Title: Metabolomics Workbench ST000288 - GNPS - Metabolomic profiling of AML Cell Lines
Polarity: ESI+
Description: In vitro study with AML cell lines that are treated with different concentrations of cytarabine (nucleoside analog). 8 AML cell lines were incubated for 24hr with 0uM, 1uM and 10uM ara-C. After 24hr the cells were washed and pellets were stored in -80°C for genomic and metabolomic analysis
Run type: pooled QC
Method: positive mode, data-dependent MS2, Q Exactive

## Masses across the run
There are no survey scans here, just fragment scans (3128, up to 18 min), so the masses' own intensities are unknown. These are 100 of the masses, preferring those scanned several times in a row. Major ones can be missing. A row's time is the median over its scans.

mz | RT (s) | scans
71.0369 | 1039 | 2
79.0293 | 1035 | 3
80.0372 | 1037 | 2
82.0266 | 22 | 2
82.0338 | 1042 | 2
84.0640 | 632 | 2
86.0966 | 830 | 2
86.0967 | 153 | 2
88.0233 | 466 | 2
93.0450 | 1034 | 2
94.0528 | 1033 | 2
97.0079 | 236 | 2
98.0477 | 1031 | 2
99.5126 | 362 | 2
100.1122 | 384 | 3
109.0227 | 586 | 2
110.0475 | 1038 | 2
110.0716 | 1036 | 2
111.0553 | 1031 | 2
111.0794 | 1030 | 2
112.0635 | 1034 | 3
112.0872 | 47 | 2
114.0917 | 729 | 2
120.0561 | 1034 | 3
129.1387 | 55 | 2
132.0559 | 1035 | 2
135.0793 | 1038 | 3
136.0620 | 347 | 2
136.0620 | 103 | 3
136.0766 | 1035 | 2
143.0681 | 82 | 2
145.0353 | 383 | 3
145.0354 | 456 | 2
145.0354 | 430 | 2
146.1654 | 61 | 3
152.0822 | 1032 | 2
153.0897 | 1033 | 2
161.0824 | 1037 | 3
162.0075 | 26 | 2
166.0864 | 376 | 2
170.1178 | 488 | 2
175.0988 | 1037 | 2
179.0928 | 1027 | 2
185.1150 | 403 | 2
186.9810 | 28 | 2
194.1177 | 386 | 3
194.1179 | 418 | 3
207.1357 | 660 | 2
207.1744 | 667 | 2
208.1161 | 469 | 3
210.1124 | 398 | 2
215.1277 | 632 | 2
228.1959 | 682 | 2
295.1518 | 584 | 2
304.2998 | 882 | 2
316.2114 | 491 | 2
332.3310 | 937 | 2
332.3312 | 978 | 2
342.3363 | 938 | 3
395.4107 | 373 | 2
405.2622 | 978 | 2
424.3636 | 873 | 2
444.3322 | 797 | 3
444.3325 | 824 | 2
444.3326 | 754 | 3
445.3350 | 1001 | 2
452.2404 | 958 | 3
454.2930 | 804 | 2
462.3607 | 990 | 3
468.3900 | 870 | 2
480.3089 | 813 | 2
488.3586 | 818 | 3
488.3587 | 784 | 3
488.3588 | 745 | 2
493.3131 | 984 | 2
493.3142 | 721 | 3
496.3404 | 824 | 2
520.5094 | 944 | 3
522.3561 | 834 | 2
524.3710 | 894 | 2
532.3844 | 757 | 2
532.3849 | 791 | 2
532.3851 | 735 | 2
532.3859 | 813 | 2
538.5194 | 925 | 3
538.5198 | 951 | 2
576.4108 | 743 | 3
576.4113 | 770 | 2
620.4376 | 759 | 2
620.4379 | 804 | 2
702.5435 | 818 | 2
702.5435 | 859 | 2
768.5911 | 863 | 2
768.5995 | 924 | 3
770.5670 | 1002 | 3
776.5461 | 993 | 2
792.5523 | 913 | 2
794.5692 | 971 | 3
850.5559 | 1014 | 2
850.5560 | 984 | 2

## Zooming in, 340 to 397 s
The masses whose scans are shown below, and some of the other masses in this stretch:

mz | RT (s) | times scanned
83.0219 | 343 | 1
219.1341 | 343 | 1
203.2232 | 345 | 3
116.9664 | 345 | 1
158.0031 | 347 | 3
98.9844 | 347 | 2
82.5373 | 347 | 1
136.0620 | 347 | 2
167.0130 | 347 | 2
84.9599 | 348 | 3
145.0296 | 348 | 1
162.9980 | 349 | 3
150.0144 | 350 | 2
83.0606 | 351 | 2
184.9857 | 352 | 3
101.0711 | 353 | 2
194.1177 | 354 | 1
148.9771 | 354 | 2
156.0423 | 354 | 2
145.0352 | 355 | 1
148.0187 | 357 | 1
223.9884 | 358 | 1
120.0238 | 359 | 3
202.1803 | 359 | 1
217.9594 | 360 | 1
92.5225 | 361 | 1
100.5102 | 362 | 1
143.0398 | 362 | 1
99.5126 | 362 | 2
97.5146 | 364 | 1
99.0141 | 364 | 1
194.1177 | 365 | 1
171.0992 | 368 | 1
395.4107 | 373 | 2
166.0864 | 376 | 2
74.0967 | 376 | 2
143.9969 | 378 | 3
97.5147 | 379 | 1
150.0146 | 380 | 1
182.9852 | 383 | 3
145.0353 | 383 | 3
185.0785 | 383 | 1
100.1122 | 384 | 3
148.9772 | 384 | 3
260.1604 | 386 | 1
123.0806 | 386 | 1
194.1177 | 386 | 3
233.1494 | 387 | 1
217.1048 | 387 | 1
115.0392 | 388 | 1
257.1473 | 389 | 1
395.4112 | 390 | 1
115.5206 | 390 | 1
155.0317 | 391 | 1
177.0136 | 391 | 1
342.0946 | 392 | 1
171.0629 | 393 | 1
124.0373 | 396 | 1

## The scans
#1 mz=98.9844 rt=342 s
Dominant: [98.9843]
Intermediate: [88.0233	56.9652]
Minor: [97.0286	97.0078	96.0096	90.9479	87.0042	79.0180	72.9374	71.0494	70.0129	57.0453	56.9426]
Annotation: Best ion formula, uncertain: C2H4KO2+. The call may need more than this one scan.

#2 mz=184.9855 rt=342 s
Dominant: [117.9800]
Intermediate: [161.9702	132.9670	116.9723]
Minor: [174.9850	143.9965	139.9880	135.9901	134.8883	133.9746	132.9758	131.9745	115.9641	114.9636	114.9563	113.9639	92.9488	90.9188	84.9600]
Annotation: Likely inorganic or metal-containing ion. (p = 0.80)

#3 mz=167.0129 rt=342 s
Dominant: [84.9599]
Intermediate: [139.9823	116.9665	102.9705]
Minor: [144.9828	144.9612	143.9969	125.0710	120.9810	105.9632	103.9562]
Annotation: Likely inorganic or metal-containing ion. (p = 0.80)

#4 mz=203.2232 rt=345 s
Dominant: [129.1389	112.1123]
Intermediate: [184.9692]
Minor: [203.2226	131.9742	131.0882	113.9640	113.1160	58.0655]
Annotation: [M+H]+ of C10H26N4; best candidate, uncertain: Spermine, NCCCNCCCCNCCCN. (p = 0.52). Likely class: Organonitrogen compounds. This scan alone may not settle the call.
Peak assignments:
58.0655: C3H8N+
129.1389: C7H17N2+
203.2226: C10H27N4+ precursor
Structure candidates for C10H26N4 [M+H]+, most likely first:
Spermine, NCCCNCCCCNCCCN: 0.52
Thermospermine, NCCCCNCCCNCCCN: 0.10
none of these: 0.38

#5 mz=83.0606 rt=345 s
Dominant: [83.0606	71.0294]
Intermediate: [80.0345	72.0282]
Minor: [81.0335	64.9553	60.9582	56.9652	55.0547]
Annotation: Ion C4H7N2+, likely [M+H]+ of C4H6N2; structure open. Much of the strong signal is not assigned to this ion.

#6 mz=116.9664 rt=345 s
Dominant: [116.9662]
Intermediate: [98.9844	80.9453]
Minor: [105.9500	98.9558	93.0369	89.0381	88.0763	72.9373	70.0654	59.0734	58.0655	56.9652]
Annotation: Likely inorganic or metal-containing ion. (p = 0.80)

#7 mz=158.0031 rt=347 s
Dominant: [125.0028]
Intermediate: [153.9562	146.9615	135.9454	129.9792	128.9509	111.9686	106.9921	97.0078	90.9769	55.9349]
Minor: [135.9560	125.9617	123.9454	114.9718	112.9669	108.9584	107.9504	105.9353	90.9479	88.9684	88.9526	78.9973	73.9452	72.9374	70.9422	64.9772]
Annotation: Likely inorganic or metal-containing ion. (p = 0.80)

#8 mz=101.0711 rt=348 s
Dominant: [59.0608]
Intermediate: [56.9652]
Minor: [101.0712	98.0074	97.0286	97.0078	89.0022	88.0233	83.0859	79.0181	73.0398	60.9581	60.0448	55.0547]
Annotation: Best ion formula, uncertain: C4H9N2O+. This ion alone may not settle the call. (p = 0.72).
Peak assignments:
59.0608: C2H7N2+
60.0448: C2H6NO+
101.0712: C4H9N2O+ precursor

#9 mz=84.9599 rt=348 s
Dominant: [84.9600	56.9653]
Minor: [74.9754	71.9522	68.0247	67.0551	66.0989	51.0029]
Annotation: Likely inorganic or metal-containing ion. This scan alone may not settle the call. (p = 0.78)

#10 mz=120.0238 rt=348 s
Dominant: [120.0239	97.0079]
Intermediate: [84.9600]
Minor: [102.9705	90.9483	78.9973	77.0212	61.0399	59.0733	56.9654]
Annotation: Likely inorganic or metal-containing ion. This scan alone may not settle the call. (p = 0.78)

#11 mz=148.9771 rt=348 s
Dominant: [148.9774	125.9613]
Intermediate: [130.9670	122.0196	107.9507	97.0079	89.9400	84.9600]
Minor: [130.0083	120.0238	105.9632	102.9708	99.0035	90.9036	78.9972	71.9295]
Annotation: Likely iron adduct ion: FeC2H7NO3+. This scan alone may not settle the call. (p = 0.95)

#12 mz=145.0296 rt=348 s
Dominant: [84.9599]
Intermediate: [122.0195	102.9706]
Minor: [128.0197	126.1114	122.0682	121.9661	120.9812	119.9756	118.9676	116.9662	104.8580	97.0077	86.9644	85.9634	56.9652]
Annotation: Likely inorganic or metal-containing ion. This scan alone may not settle the call. (p = 0.78)

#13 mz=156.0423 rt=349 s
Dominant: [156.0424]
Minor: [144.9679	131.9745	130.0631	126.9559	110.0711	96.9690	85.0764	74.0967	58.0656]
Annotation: Neutral losses: C3H9N to 96.9690, H3PO4 to 58.0656.

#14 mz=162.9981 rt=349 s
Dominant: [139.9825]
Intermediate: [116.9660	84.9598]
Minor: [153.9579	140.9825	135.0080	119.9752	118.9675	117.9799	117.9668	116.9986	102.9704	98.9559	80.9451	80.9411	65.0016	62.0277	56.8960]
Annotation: Likely inorganic or metal-containing ion. (p = 0.80)

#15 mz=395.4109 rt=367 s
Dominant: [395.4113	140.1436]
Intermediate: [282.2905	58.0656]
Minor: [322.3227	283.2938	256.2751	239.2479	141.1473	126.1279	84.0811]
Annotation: Putatively HALS: 61260-55-7 (C24H50N4, [M+H]+): CC1(C)CC(NCCCCCCNC2CC(C)(C)NC(C)(C)C2)CC(C)(C)N1.
Peak assignments:
58.0656: C3H8N+
84.0811: C5H10N+ tetrahydropyridinium (piperidine type)
126.1279: C8H16N+
140.1436: C9H18N+ (piece *C1CC(C)(C)NC(C)(C)C1)
239.2479: C15H31N2+ (piece *CCCCCCNC1CC(C)(C)NC(C)(C)C1)
256.2751: C15H34N3+ (piece *NCCCCCCNC1CC(C)(C)NC(C)(C)C1)
282.2905: C17H36N3+
322.3227: C20H40N3+
395.4113: C24H51N4+ precursor

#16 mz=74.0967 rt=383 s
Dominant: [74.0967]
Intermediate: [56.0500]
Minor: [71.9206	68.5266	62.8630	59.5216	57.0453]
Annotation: Best ion formula, uncertain: C4H12N+.

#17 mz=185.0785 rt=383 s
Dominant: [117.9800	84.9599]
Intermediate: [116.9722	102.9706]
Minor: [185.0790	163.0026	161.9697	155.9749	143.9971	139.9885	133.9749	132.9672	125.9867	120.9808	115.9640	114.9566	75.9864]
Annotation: Likely inorganic or metal-containing ion. (p = 0.80)

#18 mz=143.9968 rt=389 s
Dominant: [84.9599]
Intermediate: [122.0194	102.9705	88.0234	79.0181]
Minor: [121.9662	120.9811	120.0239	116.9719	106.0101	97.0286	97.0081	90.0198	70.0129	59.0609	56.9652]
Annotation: Likely inorganic or metal-containing ion. This scan alone may not settle the call. (p = 0.78)

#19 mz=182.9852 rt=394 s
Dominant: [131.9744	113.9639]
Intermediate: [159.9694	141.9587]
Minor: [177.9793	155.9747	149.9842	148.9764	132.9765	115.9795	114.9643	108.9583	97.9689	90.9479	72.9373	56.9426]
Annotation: Likely inorganic or metal-containing ion. (p = 0.80)

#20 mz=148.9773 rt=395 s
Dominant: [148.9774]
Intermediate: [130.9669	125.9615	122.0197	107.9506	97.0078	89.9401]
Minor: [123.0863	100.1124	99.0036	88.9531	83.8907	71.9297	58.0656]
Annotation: Likely inorganic or metal-containing ion. (p = 0.80)

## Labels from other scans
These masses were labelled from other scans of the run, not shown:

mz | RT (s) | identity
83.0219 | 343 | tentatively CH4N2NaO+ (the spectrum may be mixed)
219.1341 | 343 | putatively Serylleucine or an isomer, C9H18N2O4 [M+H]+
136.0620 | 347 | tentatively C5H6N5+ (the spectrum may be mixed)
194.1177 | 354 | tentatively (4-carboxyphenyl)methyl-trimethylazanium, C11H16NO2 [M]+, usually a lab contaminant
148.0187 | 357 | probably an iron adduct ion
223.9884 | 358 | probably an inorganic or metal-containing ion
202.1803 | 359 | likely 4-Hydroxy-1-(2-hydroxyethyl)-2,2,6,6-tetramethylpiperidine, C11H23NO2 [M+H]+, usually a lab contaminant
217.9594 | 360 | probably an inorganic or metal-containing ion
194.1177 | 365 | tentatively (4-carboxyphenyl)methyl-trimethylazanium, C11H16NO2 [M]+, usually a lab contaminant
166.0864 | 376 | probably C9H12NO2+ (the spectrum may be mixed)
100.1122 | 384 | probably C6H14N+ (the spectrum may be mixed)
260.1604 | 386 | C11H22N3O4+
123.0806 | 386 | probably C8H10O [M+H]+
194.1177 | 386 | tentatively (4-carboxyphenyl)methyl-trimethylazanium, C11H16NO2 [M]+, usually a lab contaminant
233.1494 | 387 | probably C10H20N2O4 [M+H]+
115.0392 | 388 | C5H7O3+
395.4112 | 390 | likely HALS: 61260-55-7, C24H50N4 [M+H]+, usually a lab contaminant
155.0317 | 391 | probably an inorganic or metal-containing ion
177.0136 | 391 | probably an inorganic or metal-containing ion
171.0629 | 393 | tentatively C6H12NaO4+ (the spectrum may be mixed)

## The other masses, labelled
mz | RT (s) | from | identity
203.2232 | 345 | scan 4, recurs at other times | tentatively Spermine, C10H26N4 [M+H]+ (perhaps background, or a peak's tail)
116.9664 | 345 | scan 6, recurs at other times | probably an inorganic or metal-containing ion (perhaps background, or a peak's tail)
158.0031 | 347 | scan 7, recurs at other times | probably an inorganic or metal-containing ion (perhaps background, or a peak's tail)
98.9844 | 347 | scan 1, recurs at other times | tentatively C2H4KO2+ (perhaps background, or a peak's tail)
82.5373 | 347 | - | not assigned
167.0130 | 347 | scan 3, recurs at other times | probably an inorganic or metal-containing ion (perhaps background, or a peak's tail)
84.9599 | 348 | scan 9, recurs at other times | probably an inorganic or metal-containing ion (perhaps background, or a peak's tail)
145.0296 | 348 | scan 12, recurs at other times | probably an inorganic or metal-containing ion (perhaps background, or a peak's tail)
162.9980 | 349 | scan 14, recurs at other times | probably an inorganic or metal-containing ion (perhaps background, or a peak's tail)
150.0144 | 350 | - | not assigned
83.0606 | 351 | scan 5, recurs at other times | probably C4H6N2 [M+H]+ (the spectrum may be mixed) (perhaps background, or a peak's tail)
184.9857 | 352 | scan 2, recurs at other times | probably an inorganic or metal-containing ion (perhaps background, or a peak's tail)
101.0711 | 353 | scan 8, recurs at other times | tentatively C4H9N2O+ (perhaps background, or a peak's tail)
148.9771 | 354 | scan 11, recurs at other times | probably an iron adduct ion (perhaps background, or a peak's tail)
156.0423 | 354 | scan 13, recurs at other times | not assigned (perhaps background, or a peak's tail)
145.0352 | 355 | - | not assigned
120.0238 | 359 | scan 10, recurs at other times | probably an inorganic or metal-containing ion (perhaps background, or a peak's tail)
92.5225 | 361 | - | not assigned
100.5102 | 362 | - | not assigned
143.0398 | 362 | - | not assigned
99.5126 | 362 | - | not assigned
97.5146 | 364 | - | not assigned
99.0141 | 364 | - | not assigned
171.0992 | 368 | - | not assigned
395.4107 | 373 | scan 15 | putatively HALS: 61260-55-7, C24H50N4 [M+H]+, usually a lab contaminant
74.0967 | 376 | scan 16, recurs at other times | tentatively C4H12N+ (perhaps background, or a peak's tail)
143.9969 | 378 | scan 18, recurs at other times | probably an inorganic or metal-containing ion (perhaps background, or a peak's tail)
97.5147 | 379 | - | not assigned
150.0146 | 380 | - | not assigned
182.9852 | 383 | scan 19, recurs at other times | probably an inorganic or metal-containing ion (perhaps background, or a peak's tail)
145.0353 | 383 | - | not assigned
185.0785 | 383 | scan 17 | probably an inorganic or metal-containing ion
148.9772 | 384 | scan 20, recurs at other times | probably an inorganic or metal-containing ion (perhaps background, or a peak's tail)
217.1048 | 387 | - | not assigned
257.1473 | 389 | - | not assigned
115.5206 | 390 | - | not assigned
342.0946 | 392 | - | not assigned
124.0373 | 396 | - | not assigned